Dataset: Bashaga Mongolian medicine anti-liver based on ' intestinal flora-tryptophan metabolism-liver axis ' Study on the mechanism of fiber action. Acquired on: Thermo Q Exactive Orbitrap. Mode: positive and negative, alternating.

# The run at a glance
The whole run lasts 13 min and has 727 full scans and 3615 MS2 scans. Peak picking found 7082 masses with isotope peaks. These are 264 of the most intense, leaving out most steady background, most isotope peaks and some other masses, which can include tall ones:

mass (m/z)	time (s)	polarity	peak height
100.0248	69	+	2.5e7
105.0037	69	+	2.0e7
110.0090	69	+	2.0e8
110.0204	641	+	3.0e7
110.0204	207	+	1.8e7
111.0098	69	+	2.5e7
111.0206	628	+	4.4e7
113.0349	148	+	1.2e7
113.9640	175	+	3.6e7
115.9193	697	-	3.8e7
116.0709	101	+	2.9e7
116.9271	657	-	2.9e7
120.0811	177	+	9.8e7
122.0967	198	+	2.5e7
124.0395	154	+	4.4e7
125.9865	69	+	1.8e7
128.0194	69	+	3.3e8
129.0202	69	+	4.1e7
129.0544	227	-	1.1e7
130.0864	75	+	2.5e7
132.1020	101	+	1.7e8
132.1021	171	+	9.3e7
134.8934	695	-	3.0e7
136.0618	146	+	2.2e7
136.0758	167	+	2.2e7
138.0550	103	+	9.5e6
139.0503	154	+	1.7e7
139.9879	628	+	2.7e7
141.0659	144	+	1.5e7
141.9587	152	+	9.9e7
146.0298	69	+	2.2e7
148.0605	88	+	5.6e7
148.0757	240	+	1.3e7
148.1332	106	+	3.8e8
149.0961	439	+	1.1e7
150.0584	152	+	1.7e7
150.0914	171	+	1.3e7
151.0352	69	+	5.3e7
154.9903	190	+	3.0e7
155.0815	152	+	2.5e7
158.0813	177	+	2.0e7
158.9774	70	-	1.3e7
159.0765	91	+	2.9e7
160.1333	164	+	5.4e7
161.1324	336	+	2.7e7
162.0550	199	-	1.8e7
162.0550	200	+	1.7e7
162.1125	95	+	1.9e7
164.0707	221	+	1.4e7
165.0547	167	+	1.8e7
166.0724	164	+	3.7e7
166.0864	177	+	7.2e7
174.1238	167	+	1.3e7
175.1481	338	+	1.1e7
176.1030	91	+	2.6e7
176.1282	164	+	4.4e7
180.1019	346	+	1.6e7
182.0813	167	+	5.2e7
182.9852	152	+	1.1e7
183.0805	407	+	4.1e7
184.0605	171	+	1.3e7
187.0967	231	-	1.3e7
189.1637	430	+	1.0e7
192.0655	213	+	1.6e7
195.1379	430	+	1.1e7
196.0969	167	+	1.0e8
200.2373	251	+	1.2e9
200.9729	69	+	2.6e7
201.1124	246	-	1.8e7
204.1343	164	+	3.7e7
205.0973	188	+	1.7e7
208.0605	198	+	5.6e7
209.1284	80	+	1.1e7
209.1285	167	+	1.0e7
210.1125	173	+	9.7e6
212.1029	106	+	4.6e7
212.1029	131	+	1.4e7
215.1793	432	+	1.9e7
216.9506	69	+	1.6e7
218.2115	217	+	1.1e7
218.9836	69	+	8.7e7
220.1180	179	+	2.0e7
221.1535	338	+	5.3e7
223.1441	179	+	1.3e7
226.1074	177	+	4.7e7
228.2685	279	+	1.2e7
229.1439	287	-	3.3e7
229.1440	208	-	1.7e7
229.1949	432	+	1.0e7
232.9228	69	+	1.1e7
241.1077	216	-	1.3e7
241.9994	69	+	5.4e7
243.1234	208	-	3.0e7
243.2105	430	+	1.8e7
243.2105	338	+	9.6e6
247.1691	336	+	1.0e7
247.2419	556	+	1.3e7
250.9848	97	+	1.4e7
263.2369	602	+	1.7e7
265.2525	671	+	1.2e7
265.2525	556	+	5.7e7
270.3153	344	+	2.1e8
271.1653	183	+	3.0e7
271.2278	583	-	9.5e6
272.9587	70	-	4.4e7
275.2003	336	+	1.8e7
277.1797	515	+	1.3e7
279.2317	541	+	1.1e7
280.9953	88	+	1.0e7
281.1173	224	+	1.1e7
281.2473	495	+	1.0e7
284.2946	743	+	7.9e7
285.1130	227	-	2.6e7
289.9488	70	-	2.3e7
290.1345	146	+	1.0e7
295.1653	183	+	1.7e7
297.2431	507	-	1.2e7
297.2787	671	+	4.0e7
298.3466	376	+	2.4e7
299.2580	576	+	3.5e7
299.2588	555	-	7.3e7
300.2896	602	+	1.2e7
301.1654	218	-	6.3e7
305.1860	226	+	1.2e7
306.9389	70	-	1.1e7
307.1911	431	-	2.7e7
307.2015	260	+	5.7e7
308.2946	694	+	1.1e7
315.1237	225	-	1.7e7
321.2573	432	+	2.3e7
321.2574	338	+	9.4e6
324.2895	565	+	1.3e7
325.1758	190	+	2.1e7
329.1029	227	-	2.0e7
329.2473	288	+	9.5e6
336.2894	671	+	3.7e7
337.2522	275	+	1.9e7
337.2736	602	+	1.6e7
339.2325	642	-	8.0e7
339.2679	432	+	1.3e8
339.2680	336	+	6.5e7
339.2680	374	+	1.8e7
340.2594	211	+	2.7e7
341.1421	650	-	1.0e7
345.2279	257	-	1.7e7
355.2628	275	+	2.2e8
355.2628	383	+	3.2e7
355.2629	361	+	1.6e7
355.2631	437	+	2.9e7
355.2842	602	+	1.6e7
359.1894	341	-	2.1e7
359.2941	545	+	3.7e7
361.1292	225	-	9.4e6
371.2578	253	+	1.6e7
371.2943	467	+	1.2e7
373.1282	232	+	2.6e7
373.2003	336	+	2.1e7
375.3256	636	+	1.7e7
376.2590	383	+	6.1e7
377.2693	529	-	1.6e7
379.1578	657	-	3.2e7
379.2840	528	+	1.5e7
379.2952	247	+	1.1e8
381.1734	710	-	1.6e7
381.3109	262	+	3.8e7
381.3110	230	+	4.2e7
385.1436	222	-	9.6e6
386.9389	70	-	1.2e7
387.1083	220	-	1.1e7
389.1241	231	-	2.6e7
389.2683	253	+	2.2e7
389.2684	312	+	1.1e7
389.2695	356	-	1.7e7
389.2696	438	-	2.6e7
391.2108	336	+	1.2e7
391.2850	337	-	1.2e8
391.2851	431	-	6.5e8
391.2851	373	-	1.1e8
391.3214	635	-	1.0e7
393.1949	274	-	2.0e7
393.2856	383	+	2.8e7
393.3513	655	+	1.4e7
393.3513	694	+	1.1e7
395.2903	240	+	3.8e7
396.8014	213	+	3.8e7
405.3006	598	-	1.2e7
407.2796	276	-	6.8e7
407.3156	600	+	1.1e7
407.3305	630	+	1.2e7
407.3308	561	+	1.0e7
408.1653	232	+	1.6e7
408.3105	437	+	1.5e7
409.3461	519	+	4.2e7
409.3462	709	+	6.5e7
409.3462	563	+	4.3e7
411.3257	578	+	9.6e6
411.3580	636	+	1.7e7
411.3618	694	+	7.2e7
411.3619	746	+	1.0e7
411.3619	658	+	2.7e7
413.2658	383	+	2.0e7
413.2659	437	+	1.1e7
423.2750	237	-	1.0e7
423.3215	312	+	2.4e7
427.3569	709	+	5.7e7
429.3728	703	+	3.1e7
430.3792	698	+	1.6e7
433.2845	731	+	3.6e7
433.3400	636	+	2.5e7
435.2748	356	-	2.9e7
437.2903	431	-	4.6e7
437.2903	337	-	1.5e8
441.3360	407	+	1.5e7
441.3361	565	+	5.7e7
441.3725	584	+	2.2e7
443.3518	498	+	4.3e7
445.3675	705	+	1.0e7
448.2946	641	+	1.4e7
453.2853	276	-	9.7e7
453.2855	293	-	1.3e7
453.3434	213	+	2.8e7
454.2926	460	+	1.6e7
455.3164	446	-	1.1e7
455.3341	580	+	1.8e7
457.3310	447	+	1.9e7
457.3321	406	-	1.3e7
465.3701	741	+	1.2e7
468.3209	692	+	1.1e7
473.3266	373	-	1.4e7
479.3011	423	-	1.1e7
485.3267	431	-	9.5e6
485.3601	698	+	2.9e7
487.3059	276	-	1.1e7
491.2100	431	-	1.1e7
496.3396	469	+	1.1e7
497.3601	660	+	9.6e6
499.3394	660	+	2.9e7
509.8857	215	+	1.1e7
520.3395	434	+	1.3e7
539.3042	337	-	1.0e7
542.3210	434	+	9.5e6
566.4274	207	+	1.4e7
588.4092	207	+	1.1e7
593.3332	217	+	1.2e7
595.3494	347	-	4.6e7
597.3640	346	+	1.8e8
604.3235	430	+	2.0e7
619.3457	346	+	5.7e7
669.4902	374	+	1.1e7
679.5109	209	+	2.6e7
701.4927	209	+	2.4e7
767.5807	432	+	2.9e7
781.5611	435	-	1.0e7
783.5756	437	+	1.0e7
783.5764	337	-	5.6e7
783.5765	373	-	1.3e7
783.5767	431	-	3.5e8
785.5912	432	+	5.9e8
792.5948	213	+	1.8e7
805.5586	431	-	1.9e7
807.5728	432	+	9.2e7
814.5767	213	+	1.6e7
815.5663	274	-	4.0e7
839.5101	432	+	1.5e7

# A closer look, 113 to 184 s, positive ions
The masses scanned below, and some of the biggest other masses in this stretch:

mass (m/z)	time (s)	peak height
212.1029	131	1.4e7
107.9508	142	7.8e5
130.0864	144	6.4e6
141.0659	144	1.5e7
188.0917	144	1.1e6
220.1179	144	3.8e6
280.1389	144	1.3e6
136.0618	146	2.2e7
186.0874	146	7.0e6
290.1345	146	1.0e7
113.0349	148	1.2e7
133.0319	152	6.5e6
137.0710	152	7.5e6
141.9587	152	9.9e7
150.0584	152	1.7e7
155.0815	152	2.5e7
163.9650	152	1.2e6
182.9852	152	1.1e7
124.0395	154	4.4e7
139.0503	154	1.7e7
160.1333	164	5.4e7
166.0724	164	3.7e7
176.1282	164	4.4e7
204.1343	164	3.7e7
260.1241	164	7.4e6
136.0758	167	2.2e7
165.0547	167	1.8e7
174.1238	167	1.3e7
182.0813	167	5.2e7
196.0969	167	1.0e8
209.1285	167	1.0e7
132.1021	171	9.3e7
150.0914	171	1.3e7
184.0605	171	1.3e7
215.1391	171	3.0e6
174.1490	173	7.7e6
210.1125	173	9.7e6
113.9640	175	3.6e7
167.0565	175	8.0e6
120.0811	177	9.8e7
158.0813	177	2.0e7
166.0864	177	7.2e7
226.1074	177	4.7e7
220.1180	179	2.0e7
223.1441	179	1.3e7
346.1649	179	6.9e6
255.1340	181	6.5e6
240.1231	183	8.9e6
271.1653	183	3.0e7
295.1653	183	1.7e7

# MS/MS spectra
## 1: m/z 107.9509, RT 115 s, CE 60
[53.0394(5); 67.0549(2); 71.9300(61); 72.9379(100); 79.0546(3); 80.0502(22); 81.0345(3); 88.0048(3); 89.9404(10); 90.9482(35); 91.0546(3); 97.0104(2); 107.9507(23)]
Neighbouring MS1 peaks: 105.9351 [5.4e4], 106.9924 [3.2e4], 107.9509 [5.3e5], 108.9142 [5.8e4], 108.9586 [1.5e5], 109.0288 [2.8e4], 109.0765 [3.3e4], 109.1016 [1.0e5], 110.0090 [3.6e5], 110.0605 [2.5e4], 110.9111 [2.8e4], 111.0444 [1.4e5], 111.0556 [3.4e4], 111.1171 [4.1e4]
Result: Likely inorganic or metal-containing ion. (p = 0.80)

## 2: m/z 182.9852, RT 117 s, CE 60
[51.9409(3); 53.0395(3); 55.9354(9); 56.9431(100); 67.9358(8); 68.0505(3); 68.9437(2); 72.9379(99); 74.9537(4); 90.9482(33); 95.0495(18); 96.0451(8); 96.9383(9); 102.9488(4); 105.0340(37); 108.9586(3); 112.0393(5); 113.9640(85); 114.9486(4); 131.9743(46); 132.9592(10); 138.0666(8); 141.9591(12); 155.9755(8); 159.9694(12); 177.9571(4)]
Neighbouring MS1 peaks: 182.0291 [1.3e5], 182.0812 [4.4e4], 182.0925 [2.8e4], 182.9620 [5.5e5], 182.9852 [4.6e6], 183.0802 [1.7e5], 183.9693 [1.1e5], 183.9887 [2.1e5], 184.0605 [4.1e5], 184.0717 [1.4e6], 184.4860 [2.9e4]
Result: Likely inorganic or metal-containing ion. (p = 0.80)

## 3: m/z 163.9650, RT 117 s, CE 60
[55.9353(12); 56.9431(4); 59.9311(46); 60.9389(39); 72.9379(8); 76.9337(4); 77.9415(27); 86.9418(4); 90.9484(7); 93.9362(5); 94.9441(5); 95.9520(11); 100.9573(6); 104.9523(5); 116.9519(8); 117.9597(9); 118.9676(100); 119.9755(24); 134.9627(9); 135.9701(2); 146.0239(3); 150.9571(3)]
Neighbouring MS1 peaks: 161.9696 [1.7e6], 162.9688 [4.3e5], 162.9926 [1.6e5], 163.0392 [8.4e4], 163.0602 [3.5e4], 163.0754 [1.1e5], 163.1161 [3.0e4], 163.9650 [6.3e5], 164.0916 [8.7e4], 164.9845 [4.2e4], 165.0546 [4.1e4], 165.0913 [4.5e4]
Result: Likely inorganic or metal-containing ion. (p = 0.80)

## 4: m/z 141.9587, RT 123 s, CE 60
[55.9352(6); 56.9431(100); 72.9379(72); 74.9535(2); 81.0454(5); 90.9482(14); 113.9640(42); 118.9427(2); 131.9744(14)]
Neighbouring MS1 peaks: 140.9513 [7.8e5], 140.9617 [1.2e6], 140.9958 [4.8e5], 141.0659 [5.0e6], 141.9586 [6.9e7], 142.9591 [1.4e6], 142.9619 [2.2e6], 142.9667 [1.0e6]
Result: Likely inorganic or metal-containing ion. (p = 0.80)

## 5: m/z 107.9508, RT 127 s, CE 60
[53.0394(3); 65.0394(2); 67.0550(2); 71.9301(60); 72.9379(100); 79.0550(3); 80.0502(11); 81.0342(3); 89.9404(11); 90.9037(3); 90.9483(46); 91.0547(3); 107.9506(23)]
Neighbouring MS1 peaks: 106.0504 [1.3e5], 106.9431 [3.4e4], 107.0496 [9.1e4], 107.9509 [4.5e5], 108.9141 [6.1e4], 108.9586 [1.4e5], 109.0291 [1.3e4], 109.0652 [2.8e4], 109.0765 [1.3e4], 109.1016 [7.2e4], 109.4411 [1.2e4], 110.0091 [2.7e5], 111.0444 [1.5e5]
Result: Likely inorganic or metal-containing ion. (p = 0.80)

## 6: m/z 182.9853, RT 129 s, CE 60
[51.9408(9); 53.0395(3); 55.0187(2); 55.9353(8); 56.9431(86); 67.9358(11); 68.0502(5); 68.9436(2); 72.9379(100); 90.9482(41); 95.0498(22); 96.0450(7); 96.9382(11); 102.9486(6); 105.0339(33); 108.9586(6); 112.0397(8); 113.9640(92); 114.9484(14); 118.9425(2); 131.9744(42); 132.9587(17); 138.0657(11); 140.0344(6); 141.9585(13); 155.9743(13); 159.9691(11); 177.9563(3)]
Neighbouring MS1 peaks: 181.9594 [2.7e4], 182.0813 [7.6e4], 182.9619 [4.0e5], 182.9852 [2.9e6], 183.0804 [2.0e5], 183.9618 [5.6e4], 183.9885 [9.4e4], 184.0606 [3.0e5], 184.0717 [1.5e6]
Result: Likely inorganic or metal-containing ion. (p = 0.80)

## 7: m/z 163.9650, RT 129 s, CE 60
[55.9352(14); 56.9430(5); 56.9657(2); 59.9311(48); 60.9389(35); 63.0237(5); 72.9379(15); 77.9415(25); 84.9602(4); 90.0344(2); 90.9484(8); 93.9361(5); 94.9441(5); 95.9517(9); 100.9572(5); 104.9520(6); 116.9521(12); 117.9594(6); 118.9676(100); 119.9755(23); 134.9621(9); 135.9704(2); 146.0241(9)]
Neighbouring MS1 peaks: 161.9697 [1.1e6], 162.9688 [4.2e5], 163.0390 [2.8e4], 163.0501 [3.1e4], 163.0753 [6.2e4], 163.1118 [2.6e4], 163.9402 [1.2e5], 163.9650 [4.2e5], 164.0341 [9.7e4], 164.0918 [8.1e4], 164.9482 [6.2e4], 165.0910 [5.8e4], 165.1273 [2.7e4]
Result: Likely inorganic or metal-containing ion. (p = 0.80)

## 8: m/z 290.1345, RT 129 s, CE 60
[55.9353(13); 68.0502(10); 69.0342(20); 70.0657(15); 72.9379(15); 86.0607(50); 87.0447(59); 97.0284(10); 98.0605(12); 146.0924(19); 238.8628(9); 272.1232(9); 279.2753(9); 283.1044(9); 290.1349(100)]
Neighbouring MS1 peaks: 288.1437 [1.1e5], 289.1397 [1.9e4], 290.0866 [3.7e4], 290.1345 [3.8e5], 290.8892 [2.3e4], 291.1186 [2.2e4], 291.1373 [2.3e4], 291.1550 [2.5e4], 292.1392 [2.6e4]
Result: Ion formula probably C11H20N3O6+. (p = 0.62).
Annotated peaks: 68.0502 C4H6N+; 69.0342 C4H5O+; 70.0657 C4H8N+; 86.0607 C4H8NO+; 87.0447 C4H7O2+; 97.0284 C5H5O2+; 98.0605 C5H8NO+; 146.0924 C5H12N3O2+; 290.1349 precursor

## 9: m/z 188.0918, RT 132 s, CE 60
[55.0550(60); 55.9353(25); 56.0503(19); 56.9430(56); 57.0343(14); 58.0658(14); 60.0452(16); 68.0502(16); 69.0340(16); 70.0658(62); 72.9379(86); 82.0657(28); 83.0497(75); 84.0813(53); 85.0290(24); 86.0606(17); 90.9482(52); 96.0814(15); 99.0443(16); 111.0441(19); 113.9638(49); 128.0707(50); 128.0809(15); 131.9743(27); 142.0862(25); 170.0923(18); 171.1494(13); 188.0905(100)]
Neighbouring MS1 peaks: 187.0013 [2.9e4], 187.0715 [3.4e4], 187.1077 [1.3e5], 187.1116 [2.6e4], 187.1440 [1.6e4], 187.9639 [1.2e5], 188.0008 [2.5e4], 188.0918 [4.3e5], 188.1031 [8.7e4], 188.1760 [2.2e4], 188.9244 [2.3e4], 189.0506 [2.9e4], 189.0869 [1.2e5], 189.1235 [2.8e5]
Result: Precursor loses CH2O2 to 142.0862, C2H4O2 to 128.0707, C5H8O4 to 56.0503. Small ions: 128.0707 C6H10NO2+, 111.0441 C6H7O2+, 99.0443 C5H7O2+, 96.0814 C6H10N+, 86.0606 C4H8NO+, 85.0290 C4H5O2+, 84.0813 C5H10N+, 83.0497 C5H7O+, 82.0657 C5H8N+, 70.0658 C4H8N+, 69.0340 C4H5O+, 68.0502 C4H6N+, 60.0452 C2H6NO+, 58.0658 C3H8N+. Commonly read as 84.0813 (lysine or pipecolate immonium), 70.0658 (proline immonium), though other structures fit. No confident formula. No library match.

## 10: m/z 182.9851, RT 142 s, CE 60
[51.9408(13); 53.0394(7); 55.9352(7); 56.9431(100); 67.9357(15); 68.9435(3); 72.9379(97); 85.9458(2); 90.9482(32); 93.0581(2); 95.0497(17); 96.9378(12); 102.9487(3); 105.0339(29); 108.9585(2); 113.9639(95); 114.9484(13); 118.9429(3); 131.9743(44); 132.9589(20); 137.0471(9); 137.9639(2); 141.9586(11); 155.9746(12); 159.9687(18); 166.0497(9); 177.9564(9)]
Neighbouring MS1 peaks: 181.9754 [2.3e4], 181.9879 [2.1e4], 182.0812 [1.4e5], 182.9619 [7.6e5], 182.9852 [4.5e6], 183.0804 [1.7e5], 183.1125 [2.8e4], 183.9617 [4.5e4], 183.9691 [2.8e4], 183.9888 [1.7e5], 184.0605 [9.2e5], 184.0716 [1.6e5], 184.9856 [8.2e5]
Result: Likely inorganic or metal-containing ion. (p = 0.80)

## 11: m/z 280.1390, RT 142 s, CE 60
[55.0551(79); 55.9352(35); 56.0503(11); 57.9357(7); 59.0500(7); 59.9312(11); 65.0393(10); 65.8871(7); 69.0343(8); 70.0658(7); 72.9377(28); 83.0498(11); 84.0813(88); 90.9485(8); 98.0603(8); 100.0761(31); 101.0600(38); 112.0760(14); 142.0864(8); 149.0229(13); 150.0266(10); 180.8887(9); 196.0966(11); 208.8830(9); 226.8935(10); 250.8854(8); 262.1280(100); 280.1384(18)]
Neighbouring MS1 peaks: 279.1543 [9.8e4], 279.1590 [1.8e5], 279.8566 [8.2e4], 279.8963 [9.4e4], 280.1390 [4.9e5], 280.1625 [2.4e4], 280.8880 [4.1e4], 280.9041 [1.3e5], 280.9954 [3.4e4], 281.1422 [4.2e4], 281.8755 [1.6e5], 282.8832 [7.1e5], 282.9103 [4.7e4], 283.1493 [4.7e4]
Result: Ion C11H22NO7+, likely [M+H]+ of C11H21NO7; structure open. (p = 0.96).
Annotated peaks: 55.0551 C4H7+; 56.0503 C3H6N+; 59.0500 C3H7O+; 65.0393 C5H5+; 69.0343 C4H5O+; 70.0658 C4H8N+; 83.0498 C5H7O+; 84.0813 C5H10N+; 98.0603 C5H8NO+; 100.0761 C5H10NO+; 101.0600 C5H9O2+; 112.0760 C6H10NO+; 142.0864 C7H12NO2+; 280.1384 precursor
Possible structures for C11H21NO7 [M+H]+ (probability): O=C(O)CCCCNCC(=O)C(O)C(O)C(O)CO: 18%; O=C(O)CCCCNCC1(O)OC(CO)C(O)C1O (in silico): 11%; not listed: 71%

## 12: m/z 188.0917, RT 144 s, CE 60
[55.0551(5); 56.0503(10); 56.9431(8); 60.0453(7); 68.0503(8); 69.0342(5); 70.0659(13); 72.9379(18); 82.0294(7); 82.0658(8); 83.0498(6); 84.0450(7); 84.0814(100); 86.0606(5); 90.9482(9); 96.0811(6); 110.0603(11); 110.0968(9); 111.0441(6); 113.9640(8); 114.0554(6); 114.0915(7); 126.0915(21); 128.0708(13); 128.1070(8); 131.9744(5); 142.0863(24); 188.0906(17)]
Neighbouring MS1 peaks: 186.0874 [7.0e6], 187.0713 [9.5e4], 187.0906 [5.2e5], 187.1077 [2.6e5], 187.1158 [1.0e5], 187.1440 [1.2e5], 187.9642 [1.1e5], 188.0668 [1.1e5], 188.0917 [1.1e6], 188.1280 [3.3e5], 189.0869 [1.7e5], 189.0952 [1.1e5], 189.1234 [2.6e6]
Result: Composition C8H14NO4+; not identified further. (p = 0.99).
Annotated peaks: 55.0551 C4H7+; 56.0503 C3H6N+; 60.0453 C2H6NO+; 68.0503 C4H6N+; 69.0342 C4H5O+; 70.0659 C4H8N+; 82.0294 C4H4NO+; 82.0658 C5H8N+; 83.0498 C5H7O+; 84.0450 C4H6NO+; 84.0814 C5H10N+; 86.0606 C4H8NO+; 96.0811 C6H10N+ (C2H4O4 lost); 110.0603 C6H8NO+ (C2H6O3 lost); 110.0968 C7H12N+ (CH2O4 lost); 111.0441 C6H7O2+ (C2H7NO2 lost); 114.0554 C5H8NO2+ (C3H6O2 lost); 114.0915 C6H12NO+ (C2H2O3 lost); 126.0915 C7H12NO+ (CH2O3 lost); 128.0708 C6H10NO2+ (C2H4O2 lost); 142.0863 C7H12NO2+ (CH2O2 lost); 188.0906 precursor

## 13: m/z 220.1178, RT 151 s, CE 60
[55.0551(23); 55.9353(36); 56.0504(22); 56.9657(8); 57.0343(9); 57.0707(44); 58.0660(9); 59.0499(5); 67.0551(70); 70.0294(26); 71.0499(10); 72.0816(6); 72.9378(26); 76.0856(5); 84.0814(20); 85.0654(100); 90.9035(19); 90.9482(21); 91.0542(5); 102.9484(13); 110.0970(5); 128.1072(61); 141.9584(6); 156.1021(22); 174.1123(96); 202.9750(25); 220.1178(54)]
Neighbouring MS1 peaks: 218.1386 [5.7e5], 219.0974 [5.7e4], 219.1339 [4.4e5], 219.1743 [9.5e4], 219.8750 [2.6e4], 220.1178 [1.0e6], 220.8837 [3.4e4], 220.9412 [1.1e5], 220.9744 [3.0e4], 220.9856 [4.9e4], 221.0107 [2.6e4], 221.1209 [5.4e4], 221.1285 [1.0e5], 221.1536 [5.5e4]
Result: Ion C9H18NO5+, likely [M+H]+ of C9H17NO5; structure open. (p = 0.99). Likely class: Carboxylic acids and derivatives.
Annotated peaks: 55.0551 C4H7+; 56.0504 C3H6N+; 57.0343 C3H5O+; 57.0707 C4H9+; 58.0660 C3H8N+; 59.0499 C3H7O+; 67.0551 C5H7+; 70.0294 C3H4NO+; 71.0499 C4H7O+; 72.0816 C4H10N+; 84.0814 C5H10N+; 85.0654 C5H9O+; 91.0542 C7H7+; 110.0970 C7H12N+; 128.1072 C7H14NO+ (C2H4O4 lost); 156.1021 C8H14NO2+ (CH2O2 + H2O lost); 174.1123 C8H16NO3+ (CH2O2 lost); 220.1178 precursor

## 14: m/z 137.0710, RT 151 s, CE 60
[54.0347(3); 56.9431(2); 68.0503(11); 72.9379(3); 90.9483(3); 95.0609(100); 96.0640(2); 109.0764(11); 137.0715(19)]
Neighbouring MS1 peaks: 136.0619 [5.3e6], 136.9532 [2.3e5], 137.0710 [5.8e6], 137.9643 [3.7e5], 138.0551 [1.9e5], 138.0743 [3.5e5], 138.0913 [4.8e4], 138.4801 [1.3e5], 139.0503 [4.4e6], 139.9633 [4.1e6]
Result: Composition C7H9N2O+; not identified further. (p = 1.00).
Annotated peaks: 68.0503 C4H6N+ (C3H3NO lost); 95.0609 C5H7N2+ (C2H2O lost); 109.0764 C6H9N2+ (CO lost); 137.0715 precursor

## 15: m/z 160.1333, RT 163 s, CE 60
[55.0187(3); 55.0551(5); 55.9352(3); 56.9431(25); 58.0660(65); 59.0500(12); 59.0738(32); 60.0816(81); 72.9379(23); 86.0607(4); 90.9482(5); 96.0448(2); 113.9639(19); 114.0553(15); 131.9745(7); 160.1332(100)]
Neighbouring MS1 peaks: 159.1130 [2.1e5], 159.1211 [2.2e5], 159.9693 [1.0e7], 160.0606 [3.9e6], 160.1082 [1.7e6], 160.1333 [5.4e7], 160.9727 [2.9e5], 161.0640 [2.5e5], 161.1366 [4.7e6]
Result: Composition C8H18NO2+; not identified further. (p = 0.99).
Annotated peaks: 55.0551 C4H7+; 58.0660 C3H8N+; 59.0500 C3H7O+; 60.0816 C3H10N+; 86.0607 C4H8NO+ (C4H10O lost); 160.1332 precursor

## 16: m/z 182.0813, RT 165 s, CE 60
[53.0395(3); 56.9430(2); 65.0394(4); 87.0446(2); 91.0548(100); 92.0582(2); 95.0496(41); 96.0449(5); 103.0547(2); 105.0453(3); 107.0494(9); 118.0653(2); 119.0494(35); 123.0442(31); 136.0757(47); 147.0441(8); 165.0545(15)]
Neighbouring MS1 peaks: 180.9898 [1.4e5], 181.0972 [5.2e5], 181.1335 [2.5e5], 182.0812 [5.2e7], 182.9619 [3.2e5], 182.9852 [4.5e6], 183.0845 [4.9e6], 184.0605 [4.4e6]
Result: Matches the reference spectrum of Tyrosine. Formula C9H11NO3, ion [M+H]+, structure NC(Cc1ccc(O)cc1)C(=O)O. No standard was run, so an isomer is possible. Belongs to Organic acids and derivatives > Carboxylic acids and derivatives.
Annotated peaks: 65.0394 C5H5+; 91.0548 C7H7+ benzyl/tropylium; 95.0496 C6H7O+ (C3H5NO2 lost); 103.0547 C8H7+ (CH5NO3 lost); 107.0494 C7H7O+ hydroxybenzyl; 118.0653 C8H8N+ (CH2O2 + H2O lost); 119.0494 C8H7O+ (CH5NO2 lost); 123.0442 C7H7O2+ (C2H5NO lost); 136.0757 C8H10NO+ tyrosine immonium; 147.0441 C9H7O2+ (H2O + NH3 lost); 165.0545 C9H9O3+ (NH3 lost)

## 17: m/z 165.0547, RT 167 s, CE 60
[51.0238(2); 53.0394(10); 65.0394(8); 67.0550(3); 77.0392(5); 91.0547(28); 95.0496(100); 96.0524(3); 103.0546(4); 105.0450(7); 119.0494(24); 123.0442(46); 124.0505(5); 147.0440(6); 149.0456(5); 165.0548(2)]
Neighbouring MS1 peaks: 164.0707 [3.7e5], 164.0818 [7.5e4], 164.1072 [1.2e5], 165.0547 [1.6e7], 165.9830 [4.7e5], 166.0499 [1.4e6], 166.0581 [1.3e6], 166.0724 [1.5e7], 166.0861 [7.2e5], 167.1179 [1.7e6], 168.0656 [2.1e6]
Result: Comes out with scan 16, and together they fit one molecule, C9H11NO3, as [M+H]+ there and [M+H-NH3]+ here. The ion is then C9H9O3+.
Annotated peaks: 53.0394 C4H5+; 65.0394 C5H5+; 77.0392 C6H5+ (C3H4O3 lost); 91.0547 C7H7+ (C2H2O3 lost); 95.0496 C6H7O+ (C3H2O2 lost); 119.0494 C8H7O+ (CH2O2 lost); 123.0442 C7H7O2+ (C2H2O lost); 147.0440 C9H7O2+ (H2O lost); 165.0548 precursor

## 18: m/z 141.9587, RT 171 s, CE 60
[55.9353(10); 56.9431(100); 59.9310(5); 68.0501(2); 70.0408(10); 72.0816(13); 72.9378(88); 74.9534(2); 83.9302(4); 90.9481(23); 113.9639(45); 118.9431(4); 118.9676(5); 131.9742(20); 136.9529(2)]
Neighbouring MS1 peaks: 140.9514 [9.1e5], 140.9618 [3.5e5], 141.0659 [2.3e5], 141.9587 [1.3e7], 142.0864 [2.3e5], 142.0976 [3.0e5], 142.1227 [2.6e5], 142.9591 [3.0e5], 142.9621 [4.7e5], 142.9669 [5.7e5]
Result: Likely inorganic or metal-containing ion. (p = 0.80)

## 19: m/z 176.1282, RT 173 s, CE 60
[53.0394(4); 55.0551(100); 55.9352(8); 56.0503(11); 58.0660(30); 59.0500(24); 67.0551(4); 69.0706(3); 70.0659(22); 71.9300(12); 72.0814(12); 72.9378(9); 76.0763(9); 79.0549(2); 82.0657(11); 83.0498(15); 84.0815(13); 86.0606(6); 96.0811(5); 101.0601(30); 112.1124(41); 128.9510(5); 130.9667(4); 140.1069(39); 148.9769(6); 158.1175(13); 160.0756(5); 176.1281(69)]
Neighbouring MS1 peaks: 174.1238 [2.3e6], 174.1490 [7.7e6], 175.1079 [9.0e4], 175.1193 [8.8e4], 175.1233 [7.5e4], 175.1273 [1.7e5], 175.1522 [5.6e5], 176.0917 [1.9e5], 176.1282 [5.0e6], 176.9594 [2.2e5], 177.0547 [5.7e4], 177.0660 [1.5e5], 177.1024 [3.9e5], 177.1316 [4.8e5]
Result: [M+H]+ of C8H17NO3, probably 5-(2-hydroxypropylamino)pentanoic acid, CC(O)CNCCCCC(=O)O. (p = 0.77).
Annotated peaks: 55.0551 C4H7+; 56.0503 C3H6N+; 58.0660 C3H8N+; 59.0500 C3H7O+; 70.0659 C4H8N+; 72.0814 C4H10N+; 76.0763 C3H10NO+; 82.0657 C5H8N+; 83.0498 C5H7O+; 84.0815 C5H10N+ (C3H8O3 lost); 86.0606 C4H8NO+ (C4H10O2 lost); 96.0811 C6H10N+; 101.0601 C5H9O2+ (C3H9NO lost); 112.1124 C7H14N+ (CH2O2 + H2O lost); 140.1069 C8H14NO+ (2 H2O lost); 158.1175 C8H16NO2+ (H2O lost); 176.1281 precursor
Possible structures for C8H17NO3 [M+H]+ (probability): 5-(2-hydroxypropylamino)pentanoic acid, CC(O)CNCCCCC(=O)O: 77%; not listed: 23%

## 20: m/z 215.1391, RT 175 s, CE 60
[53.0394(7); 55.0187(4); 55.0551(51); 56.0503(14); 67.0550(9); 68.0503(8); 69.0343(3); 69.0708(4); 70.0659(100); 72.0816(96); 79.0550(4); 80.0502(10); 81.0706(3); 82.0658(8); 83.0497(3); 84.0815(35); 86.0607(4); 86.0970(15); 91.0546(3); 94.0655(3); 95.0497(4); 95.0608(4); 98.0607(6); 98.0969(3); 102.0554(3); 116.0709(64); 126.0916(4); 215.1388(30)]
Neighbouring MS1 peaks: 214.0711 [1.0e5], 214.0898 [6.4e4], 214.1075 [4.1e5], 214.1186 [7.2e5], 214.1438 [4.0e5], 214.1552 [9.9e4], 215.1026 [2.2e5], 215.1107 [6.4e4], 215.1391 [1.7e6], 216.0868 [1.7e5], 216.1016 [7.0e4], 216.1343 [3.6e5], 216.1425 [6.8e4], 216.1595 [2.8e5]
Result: [M+H]+ of C10H18N2O3; a weak lead is Valylproline, CC(C)C(N)C(=O)N1CCCC1C(=O)O or something close to it. (p = 0.54). Likely class: Carboxylic acids and derivatives. A better scan would help confirm this.
Annotated peaks: 53.0394 C4H5+; 55.0551 C4H7+; 56.0503 C3H6N+; 67.0550 C5H7+; 68.0503 C4H6N+; 69.0708 C5H9+; 70.0659 C4H8N+; 72.0816 C4H10N+; 80.0502 C5H6N+; 82.0658 C5H8N+; 84.0815 C5H10N+; 86.0970 C5H12N+; 95.0608 C5H7N2+; 98.0607 C5H8NO+; 116.0709 C5H10NO2+ (C5H9NO lost); 215.1388 precursor

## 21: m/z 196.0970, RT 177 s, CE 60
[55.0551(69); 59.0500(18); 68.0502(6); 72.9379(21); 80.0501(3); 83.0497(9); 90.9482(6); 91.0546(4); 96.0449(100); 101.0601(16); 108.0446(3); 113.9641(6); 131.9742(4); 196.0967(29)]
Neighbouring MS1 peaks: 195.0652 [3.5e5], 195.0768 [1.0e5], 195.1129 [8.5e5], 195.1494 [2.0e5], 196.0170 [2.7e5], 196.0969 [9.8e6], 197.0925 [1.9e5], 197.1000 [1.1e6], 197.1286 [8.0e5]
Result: Ion formula probably C10H14NO3+. (p = 0.84).
Annotated peaks: 55.0551 C4H7+; 59.0500 C3H7O+; 68.0502 C4H6N+; 83.0497 C5H7O+; 96.0449 C5H6NO+; 101.0601 C5H9O2+ (C5H5NO lost); 196.0967 precursor

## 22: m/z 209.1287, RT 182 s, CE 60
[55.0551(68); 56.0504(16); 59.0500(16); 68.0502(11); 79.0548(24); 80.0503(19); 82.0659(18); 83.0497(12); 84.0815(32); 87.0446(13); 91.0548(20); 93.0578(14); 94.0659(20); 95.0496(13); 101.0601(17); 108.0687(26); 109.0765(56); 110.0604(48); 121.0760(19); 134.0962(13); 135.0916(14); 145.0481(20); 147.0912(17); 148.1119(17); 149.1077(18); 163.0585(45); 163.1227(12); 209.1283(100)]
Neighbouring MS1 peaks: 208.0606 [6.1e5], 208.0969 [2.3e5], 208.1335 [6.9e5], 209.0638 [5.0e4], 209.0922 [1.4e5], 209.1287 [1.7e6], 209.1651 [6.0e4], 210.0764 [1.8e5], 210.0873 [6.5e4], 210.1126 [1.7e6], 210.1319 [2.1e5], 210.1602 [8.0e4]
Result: Ion formula probably C11H17N2O2+. (p = 0.54).
Annotated peaks: 55.0551 C4H7+; 56.0504 C3H6N+; 59.0500 C3H7O+; 68.0502 C4H6N+; 79.0548 C6H7+; 80.0503 C5H6N+; 82.0659 C5H8N+; 83.0497 C5H7O+; 84.0815 C5H10N+; 87.0446 C4H7O2+; 91.0548 C7H7+; 93.0578 C6H7N+•; 94.0659 C6H8N+; 95.0496 C6H7O+; 101.0601 C5H9O2+; 108.0687 C6H8N2+•; 109.0765 C6H9N2+; 110.0604 C6H8NO+ (C5H9NO lost); 121.0760 C7H9N2+ (C4H8O2 lost); 134.0962 C9H12N+ (C2H5NO2 lost); 135.0916 C8H11N2+ (C3H6O2 lost); 148.1119 C10H14N+ (CH3NO2 lost); 149.1077 C9H13N2+ (C2H4O2 lost); 163.1227 C10H15N2+ (CH2O2 lost); 209.1283 precursor

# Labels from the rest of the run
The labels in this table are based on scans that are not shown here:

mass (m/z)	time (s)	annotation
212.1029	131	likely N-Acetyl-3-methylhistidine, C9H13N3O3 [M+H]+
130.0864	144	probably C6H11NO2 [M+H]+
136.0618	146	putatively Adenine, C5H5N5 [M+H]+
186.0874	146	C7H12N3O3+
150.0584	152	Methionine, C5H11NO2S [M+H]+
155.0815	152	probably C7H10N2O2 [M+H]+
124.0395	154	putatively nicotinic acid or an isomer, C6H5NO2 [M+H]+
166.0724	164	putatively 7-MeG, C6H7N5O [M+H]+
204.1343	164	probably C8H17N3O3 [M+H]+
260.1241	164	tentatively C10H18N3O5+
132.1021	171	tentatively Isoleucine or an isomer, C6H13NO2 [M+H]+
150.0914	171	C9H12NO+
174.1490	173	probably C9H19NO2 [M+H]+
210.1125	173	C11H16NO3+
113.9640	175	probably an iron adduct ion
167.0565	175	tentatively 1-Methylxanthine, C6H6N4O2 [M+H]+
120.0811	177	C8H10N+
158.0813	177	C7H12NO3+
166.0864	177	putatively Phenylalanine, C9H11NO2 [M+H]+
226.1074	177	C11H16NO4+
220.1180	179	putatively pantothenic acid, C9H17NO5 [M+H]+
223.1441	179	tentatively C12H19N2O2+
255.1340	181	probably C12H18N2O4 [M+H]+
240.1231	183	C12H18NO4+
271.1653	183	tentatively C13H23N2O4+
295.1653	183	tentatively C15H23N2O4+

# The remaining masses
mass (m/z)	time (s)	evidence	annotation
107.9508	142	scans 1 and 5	probably an inorganic or metal-containing ion
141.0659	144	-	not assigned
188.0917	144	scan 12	C8H14NO4+
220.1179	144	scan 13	probably C9H17NO5 [M+H]+
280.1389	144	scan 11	probably C11H21NO7 [M+H]+
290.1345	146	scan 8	tentatively C11H20N3O6+
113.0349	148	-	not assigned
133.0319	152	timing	probably [M+H-NH3]+ of the molecule that gives 150.0584 (Methionine)
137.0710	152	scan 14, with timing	probably [M+H-H2O]+ of the molecule that gives 155.0815 (C7H10N2O2)
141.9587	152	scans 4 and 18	probably an inorganic or metal-containing ion
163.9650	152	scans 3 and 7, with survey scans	probably an isotope peak of 161.9697
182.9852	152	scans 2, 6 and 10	probably an inorganic or metal-containing ion
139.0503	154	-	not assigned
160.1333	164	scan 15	C8H18NO2+
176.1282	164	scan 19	likely 5-(2-hydroxypropylamino)pentanoic acid, C8H17NO3 [M+H]+
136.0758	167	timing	probably an in-source fragment of the molecule that gives 182.0813 (putatively Tyrosine)
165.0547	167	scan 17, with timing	probably [M+H-NH3]+ of the molecule that gives 182.0813 (putatively Tyrosine)
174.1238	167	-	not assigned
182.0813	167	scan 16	putatively Tyrosine, C9H11NO3 [M+H]+
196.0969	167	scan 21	tentatively C10H14NO3+
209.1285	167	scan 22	tentatively C11H17N2O2+
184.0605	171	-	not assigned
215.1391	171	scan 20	tentatively Valylproline or an isomer, C10H18N2O3 [M+H]+
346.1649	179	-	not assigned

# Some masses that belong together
- At 152 s, 2 masses probably come from one molecule, Methionine (C5H11NO2S): 150.0584 [M+H]+ and 133.0319 [M+H-NH3]+.
- At 152 s, 2 masses probably come from one molecule, C7H10N2O2: 155.0815 [M+H]+ and 137.0710 [M+H-H2O]+.
- At 167 s, 3 masses probably come from one molecule, putatively Tyrosine (C9H11NO3): 182.0813 [M+H]+, 165.0547 [M+H-NH3]+ and 136.0758 fragment.